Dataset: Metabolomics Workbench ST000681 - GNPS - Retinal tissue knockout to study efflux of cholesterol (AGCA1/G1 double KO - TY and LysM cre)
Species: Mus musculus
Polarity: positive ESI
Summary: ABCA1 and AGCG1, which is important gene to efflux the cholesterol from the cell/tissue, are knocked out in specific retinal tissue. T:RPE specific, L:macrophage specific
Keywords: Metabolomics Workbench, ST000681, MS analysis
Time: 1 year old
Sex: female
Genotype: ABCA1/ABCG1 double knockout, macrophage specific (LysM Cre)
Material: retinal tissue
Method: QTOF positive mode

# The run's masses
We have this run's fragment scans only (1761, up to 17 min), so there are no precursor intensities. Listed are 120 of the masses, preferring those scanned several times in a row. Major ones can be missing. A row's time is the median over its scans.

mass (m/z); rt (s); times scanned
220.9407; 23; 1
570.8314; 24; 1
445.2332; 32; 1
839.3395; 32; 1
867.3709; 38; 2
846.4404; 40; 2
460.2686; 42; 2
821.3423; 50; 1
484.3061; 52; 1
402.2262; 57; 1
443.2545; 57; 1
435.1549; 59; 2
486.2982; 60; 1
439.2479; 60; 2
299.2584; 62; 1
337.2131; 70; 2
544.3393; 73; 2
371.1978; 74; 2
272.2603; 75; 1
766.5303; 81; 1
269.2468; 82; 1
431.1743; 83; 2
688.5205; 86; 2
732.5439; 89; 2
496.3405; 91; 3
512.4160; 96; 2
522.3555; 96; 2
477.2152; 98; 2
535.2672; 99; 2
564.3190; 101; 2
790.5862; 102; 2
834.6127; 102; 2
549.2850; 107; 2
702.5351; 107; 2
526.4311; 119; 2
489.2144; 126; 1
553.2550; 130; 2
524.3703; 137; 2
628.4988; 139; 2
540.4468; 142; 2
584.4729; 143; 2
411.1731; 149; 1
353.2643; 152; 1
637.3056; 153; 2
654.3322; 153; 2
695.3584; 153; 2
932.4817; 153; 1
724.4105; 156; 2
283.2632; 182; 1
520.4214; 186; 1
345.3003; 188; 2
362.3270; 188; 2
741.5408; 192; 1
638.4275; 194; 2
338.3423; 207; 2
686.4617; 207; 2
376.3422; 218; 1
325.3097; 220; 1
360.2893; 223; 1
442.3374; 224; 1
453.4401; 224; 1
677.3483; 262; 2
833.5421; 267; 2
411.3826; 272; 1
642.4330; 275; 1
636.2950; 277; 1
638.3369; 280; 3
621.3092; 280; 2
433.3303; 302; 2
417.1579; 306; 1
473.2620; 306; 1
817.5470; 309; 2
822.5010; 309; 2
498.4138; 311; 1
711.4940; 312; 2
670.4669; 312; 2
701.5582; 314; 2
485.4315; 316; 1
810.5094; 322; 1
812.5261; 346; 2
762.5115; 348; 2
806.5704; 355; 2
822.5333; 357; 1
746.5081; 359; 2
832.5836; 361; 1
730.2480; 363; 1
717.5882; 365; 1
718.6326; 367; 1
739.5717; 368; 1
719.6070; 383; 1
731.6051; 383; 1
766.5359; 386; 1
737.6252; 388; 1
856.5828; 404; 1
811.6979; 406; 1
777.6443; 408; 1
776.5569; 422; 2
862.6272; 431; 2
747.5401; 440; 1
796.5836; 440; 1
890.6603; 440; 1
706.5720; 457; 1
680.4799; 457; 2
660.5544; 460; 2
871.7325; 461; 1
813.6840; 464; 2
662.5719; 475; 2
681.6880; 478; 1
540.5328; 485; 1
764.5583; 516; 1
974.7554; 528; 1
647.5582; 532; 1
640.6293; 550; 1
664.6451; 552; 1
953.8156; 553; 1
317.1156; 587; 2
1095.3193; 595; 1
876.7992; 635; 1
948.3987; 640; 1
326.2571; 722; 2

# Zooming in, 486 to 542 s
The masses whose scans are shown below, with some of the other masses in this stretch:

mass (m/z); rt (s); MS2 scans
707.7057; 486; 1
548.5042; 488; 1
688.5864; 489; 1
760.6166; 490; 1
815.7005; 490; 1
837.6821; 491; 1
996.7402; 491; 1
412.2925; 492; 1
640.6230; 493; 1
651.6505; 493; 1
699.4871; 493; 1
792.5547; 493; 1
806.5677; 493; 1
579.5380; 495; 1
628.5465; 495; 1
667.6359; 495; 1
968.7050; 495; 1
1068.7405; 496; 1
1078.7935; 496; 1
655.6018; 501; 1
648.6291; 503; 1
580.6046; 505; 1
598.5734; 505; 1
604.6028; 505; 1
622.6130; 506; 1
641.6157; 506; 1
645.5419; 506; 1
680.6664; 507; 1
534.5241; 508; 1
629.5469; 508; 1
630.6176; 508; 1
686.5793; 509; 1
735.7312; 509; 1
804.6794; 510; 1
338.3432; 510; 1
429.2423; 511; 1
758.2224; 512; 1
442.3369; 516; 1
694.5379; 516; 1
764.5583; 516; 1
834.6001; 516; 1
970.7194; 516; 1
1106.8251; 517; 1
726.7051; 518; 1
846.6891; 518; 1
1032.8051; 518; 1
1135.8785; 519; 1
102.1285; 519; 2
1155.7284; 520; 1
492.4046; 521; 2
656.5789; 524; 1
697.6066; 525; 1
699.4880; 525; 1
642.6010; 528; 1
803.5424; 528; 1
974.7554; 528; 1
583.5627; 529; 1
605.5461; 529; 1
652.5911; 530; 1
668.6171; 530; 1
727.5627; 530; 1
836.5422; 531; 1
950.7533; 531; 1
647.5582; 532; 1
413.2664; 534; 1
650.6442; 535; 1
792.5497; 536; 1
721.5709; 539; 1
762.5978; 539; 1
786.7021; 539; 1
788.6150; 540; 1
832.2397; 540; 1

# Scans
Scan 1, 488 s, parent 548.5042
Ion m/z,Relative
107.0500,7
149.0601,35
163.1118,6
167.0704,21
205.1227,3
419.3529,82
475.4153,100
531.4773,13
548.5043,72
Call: Composition C35H66NO3+; not identified further. Likely class: Fatty Acyls.
Peak formulas, by exact mass:
- 107.0500 C7H7O+
- 149.0601 C9H9O2+
- 163.1118 C11H15O+
- 167.0704 C9H11O3+
- 419.3529 C27H47O3+
- 475.4153 C31H55O3+
- 531.4773 C35H63O3+
- 548.5043 C35H66NO3+ precursor

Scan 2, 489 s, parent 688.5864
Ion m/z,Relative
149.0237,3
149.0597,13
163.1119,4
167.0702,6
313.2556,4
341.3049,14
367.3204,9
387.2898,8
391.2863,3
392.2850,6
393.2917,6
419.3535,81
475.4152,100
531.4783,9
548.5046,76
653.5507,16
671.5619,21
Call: Composition C43H78NO5+; not identified further. Likely class: Glycerolipids.
Peak formulas, by exact mass:
- 149.0597 C9H9O2+
- 167.0702 C9H11O3+
- 341.3049 C21H41O3+
- 367.3204 C23H43O3+
- 387.2898 C25H39O3+
- 419.3535 C27H47O3+
- 475.4152 C31H55O3+
- 531.4783 C35H63O3+
- 548.5046 C35H66NO3+
- 653.5507 C43H73O4+
- 671.5619 C43H75O5+

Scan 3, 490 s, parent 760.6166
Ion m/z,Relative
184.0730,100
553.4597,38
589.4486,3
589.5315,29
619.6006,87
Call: Best ion formula, uncertain: C43H87NO7P+. A better scan would help confirm this.
Peak formulas, by exact mass:
- 184.0730 C5H15NO4P+
- 553.4597 C30H66O6P+
- 589.5315 C35H74O4P+
- 619.6006 C41H79O3+

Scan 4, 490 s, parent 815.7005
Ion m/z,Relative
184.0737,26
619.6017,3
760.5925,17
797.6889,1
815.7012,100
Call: Lipid: SM 42:1;O2 (C47H95N2O6P, [M+H]+).
Peak formulas, by exact mass:
- 184.0737 C5H15NO4P+
- 619.6017 C41H79O3+
- 815.7012 C47H96N2O6P+ precursor

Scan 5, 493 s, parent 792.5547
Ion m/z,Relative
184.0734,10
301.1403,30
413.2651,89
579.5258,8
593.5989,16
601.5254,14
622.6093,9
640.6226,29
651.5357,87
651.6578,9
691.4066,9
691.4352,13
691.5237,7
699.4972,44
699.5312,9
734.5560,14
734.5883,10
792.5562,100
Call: Best ion formula, uncertain: C45H79NO8P+.
Peak formulas, by exact mass:
- 184.0734 C5H15NO4P+
- 301.1403 C11H26O7P+
- 413.2651 C19H42O7P+
- 622.6093 C44H78O+•
- 651.5357 C43H71O4+
- 691.4352 C39H64O8P+
- 699.4972 C39H72O8P+
- 699.5312 C40H76O7P+
- 792.5562 C45H79NO8P+ precursor

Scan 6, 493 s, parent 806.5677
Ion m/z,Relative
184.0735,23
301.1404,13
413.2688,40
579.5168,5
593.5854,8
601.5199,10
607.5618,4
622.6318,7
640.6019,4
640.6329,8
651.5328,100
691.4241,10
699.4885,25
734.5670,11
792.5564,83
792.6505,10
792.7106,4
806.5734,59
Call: Best ion formula, uncertain: C46H81NO8P+. Likely class: Glycerophospholipids.
Peak formulas, by exact mass:
- 184.0735 C5H15NO4P+
- 301.1404 C11H26O7P+
- 579.5168 C40H67O2+
- 593.5854 C39H77O3+
- 601.5199 C39H69O4+
- 622.6318 C44H80N+
- 640.6019 C43H78NO2+
- 792.5564 C45H79NO8P+
- 806.5734 C46H81NO8P+ precursor

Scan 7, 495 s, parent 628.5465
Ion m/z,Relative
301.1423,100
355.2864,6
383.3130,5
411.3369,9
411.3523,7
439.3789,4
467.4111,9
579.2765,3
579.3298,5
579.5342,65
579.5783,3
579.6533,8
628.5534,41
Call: Composition C37H74NO6+; not identified further.

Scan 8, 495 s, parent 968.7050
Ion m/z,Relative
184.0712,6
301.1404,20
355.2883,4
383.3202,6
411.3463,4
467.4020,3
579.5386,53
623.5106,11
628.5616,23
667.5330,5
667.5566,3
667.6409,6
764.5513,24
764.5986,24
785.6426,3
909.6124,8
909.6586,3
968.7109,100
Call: Likely the lipid PC 50:9 (C58H98NO8P, [M+H]+). A better scan would help confirm this.
Peak formulas, by exact mass:
- 301.1404 C11H26O7P+
- 383.3202 C26H41NO+•
- 411.3463 C25H47O4+
- 667.6409 C46H83O2+
- 764.5986 C45H83NO6P+
- 968.7109 C58H99NO8P+ precursor

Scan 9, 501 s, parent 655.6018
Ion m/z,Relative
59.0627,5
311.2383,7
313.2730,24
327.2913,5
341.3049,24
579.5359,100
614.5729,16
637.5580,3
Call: Best ion formula, uncertain: C39H79N2O5+. This ion alone may not settle the call.
Peak formulas, by exact mass:
- 311.2383 C22H31O+
- 313.2730 C19H37O3+
- 327.2913 C20H39O3+
- 341.3049 C21H41O3+
- 579.5359 C37H71O4+
- 614.5729 C37H76NO5+

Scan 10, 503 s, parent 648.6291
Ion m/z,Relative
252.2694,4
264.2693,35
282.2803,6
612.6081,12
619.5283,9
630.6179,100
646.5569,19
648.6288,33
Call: ceramide; Cer 18:1;O2/24:1; C42H81NO3; [M+H]+.
Peak formulas, by exact mass:
- 264.2693 C18H34N+
- 282.2803 C18H36NO+
- 612.6081 C42H78NO+
- 630.6179 C42H80NO2+
- 648.6288 C42H82NO3+ precursor

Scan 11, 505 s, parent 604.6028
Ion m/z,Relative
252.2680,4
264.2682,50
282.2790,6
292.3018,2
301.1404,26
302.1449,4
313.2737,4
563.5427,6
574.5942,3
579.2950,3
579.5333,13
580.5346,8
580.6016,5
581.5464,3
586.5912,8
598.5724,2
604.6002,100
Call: Composition C40H78NO2+; not identified further.
Peak formulas, by exact mass:
- 252.2680 C17H34N+
- 264.2682 C18H34N+
- 282.2790 C18H36NO+
- 574.5942 C39H76NO+
- 586.5912 C40H76NO+
- 604.6002 C40H78NO2+ precursor

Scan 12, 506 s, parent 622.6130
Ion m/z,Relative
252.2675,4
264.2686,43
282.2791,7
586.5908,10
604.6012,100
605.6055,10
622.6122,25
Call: [M+H]+ of Cer 18:1;O2/22:0, C40H79NO3 (rule-based lipid annotation).
Peak formulas, by exact mass:
- 264.2686 C18H34N+
- 282.2791 C18H36NO+
- 586.5908 C40H76NO+
- 604.6012 C40H78NO2+
- 622.6122 C40H80NO3+ precursor

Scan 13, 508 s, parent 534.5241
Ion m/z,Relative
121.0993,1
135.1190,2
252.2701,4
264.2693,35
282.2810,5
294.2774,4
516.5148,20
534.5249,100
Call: Composition C35H68NO2+; not identified further. Likely class: Sphingolipids.
Peak formulas, by exact mass:
- 252.2701 C17H34N+
- 264.2693 C18H34N+
- 282.2810 C18H36NO+
- 516.5148 C35H66NO+
- 534.5249 C35H68NO2+ precursor

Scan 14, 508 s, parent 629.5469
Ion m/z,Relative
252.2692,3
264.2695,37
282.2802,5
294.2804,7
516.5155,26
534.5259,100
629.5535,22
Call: Ranked ion formulas (unconfirmed): C36H73N2O6+, score 0.50. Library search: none.

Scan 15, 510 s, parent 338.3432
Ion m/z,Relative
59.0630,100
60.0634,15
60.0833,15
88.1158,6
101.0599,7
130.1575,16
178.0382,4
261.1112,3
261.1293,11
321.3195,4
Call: Best ion formula, uncertain: C22H44NO+. The call may need more than this one scan. Some main peaks are unassigned, so the spectrum may be mixed.

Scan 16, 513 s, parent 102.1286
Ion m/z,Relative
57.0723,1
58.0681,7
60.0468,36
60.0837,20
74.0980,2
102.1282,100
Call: Best ion formula, uncertain: C6H16N+.

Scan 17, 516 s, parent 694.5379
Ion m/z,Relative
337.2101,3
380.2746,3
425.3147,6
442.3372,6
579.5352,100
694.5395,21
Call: Composition C37H77NO8P+; not identified further.

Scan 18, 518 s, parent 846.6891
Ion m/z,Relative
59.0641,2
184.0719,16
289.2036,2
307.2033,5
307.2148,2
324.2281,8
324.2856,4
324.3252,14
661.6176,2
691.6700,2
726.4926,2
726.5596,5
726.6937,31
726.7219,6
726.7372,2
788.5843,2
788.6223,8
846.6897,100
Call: PC 40:0, C48H96NO8P, [M+H]+; phosphatidylcholine by its class-specific fragments.
Peak formulas, by exact mass:
- 307.2033 C15H32O4P+
- 324.2281 C19H32O4+•
- 324.3252 C21H42NO+
- 726.7372 C46H96NO4+
- 788.6223 C44H87NO8P+
- 846.6897 C48H97NO8P+ precursor

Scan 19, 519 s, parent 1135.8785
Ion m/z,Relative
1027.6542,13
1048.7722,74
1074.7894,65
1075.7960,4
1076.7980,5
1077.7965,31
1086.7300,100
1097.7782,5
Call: Best ion formula, uncertain: C69H120N2O8P+. Some main peaks are unassigned, so the spectrum may be mixed.

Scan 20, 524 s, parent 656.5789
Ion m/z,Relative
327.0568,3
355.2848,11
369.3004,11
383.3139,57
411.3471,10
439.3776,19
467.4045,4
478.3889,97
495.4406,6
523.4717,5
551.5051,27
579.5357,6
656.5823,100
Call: Composition C39H78NO6+; not identified further. Likely class: Glycerolipids.
Peak formulas, by exact mass:
- 355.2848 C21H39O4+
- 369.3004 C22H41O4+
- 383.3139 C23H43O4+
- 411.3471 C25H47O4+
- 439.3776 C27H51O4+
- 495.4406 C31H59O4+
- 523.4717 C33H63O4+
- 551.5051 C35H67O4+
- 579.5357 C37H71O4+
- 656.5823 C39H78NO6+ precursor

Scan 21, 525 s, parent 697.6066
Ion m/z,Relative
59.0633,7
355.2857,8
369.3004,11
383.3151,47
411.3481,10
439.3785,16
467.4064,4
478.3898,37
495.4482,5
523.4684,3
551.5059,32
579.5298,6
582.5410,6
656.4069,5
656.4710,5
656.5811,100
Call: Composition C41H81N2O6+; not identified further. This ion alone may not settle the call.
Peak formulas, by exact mass:
- 355.2857 C21H39O4+
- 369.3004 C22H41O4+
- 383.3151 C23H43O4+
- 411.3481 C25H47O4+
- 439.3785 C27H51O4+
- 551.5059 C35H67O4+
- 579.5298 C39H67N2O+
- 656.5811 C39H78NO6+

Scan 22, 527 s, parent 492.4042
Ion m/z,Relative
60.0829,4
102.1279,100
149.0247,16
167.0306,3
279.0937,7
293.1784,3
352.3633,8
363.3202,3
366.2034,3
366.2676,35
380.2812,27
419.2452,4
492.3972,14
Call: Best ion formula, uncertain: C30H54NO4+. The call may need more than this one scan.
Peak formulas, by exact mass:
- 149.0247 C8H5O3+
- 380.2812 C22H38NO4+

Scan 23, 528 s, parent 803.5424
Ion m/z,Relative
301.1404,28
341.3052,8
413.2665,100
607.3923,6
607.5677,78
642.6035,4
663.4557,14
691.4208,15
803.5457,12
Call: Best ion formula, uncertain: C48H76NaO8+.
Peak formulas, by exact mass:
- 301.1404 C16H22NaO4+
- 341.3052 C21H41O3+
- 413.2665 C24H38NaO4+
- 691.4208 C40H60NaO8+
- 803.5457 C48H76NaO8+ precursor

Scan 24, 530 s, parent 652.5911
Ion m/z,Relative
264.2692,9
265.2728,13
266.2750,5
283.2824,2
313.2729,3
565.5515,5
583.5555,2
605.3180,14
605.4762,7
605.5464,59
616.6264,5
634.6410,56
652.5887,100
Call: Reads as inorganic or metal-containing ion. A better scan would help confirm this.

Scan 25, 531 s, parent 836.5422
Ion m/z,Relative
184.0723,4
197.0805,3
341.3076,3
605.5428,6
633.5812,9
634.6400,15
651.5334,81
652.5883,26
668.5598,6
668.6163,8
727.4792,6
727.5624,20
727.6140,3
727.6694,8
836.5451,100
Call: Fragments are those of a phosphatidylserine. Mass fits PS 40:6, C46H78NO10P, as [M+H]+.

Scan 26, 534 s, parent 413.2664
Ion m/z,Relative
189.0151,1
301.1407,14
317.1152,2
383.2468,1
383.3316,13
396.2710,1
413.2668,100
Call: Tentatively Dioctyl Phthalate, CCCCCCCCOC(=O)c1ccccc1C(=O)OCCCCCCCC or a related isomer (C24H38O4, [M+Na]+).

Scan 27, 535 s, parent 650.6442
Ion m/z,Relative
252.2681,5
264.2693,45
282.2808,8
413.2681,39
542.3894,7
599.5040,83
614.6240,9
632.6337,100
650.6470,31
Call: Fragments are those of a ceramide. Mass fits Cer 18:1;O2/24:0, C42H83NO3, as [M+H]+.
Peak formulas, by exact mass:
- 252.2681 C17H34N+
- 264.2693 C18H34N+
- 282.2808 C18H36NO+
- 614.6240 C42H80NO+
- 632.6337 C42H82NO2+
- 650.6470 C42H84NO3+ precursor

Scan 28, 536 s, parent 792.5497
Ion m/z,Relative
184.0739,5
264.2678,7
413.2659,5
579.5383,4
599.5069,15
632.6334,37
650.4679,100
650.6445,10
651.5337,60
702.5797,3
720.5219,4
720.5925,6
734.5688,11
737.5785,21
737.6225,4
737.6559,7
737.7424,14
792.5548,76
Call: Lipid: PE 40:6 (C45H78NO8P, [M+H]+).
Peak formulas, by exact mass:
- 264.2678 C18H34N+
- 413.2659 C19H42O7P+
- 599.5069 C39H67O4+
- 792.5548 C45H79NO8P+ precursor

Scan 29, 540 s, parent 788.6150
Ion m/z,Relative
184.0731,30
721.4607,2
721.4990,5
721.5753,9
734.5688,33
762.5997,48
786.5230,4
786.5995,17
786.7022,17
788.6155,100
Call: [M+H]+ of PC 36:1, C44H86NO8P (rule-based lipid annotation).
Peak formulas, by exact mass:
- 184.0731 C5H15NO4P+
- 721.5753 C40H82O8P+
- 734.5688 C40H81NO8P+
- 762.5997 C42H85NO8P+
- 788.6155 C44H87NO8P+ precursor

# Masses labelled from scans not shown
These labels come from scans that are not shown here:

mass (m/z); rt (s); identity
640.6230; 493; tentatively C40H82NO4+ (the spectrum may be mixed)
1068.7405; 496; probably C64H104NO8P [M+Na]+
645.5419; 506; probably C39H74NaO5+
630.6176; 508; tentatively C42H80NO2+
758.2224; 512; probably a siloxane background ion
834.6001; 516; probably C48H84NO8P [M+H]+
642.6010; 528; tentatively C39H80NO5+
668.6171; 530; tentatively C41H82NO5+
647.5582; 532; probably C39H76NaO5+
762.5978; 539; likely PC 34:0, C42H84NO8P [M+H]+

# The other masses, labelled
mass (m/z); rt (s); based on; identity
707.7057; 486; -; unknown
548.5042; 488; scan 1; C35H66NO3+
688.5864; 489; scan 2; C43H78NO5+
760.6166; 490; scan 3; tentatively C43H87NO7P+
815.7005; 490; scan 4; SM 42:1;O2, C47H95N2O6P [M+H]+
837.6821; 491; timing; probably [M+Na]+ of the molecule that gives 815.7005 (SM 42:1;O2)
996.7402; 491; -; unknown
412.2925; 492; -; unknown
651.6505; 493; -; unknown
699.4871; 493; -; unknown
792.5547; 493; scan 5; tentatively C45H79NO8P+
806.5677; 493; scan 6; tentatively C46H81NO8P+
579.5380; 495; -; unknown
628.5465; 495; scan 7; probably C37H74NO6+
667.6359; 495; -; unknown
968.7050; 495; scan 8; likely PC 50:9, C58H98NO8P [M+H]+
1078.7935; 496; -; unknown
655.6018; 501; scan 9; tentatively C39H79N2O5+
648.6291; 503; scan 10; Cer 18:1;O2/24:1, C42H81NO3 [M+H]+
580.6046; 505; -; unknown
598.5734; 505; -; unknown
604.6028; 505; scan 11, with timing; probably [M+H-H2O]+ of the molecule that gives 622.6130 (Cer 18:1;O2/22:0)
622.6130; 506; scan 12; Cer 18:1;O2/22:0, C40H79NO3 [M+H]+
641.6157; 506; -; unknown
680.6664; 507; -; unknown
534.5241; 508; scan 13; C35H68NO2+
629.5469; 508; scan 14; unknown
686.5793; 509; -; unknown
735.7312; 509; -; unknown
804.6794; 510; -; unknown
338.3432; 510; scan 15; tentatively C22H44NO+ (the spectrum may be mixed)
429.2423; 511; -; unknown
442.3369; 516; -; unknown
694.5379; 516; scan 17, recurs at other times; probably C37H77NO8P+ (perhaps background, or a peak's tail)
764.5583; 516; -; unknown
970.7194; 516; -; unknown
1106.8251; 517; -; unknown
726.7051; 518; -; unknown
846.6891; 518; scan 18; PC 40:0, C48H96NO8P [M+H]+
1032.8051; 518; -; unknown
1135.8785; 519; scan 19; tentatively C69H120N2O8P+ (the spectrum may be mixed)
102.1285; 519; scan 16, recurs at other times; tentatively C6H16N+ (perhaps background, or a peak's tail)
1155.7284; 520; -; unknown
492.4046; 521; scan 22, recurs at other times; tentatively C30H54NO4+ (perhaps background, or a peak's tail)
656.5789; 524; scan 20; C39H78NO6+
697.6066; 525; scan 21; probably C41H81N2O6+
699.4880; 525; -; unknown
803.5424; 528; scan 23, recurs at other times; tentatively C48H76NaO8+ (perhaps background, or a peak's tail)
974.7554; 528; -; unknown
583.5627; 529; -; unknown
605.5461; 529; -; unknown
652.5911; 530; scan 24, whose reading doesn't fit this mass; unknown
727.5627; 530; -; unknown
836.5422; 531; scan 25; PS 40:6, C46H78NO10P [M+H]+
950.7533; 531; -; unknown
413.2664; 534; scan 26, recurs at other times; tentatively Dioctyl Phthalate or an isomer, C24H38O4 [M+Na]+, usually a lab contaminant (perhaps background, or a peak's tail)
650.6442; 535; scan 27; Cer 18:1;O2/24:0, C42H83NO3 [M+H]+
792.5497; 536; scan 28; PE 40:6, C45H78NO8P [M+H]+
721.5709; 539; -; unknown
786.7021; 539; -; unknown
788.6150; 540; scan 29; PC 36:1, C44H86NO8P [M+H]+
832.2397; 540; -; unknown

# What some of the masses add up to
- At 490 s, 2 masses probably come from one molecule, SM 42:1;O2 (C47H95N2O6P): 815.7005 [M+H]+ and 837.6821 [M+Na]+.
- At 506 s, 2 masses probably come from one molecule, Cer 18:1;O2/22:0 (C40H79NO3): 622.6130 [M+H]+ and 604.6028 [M+H-H2O]+.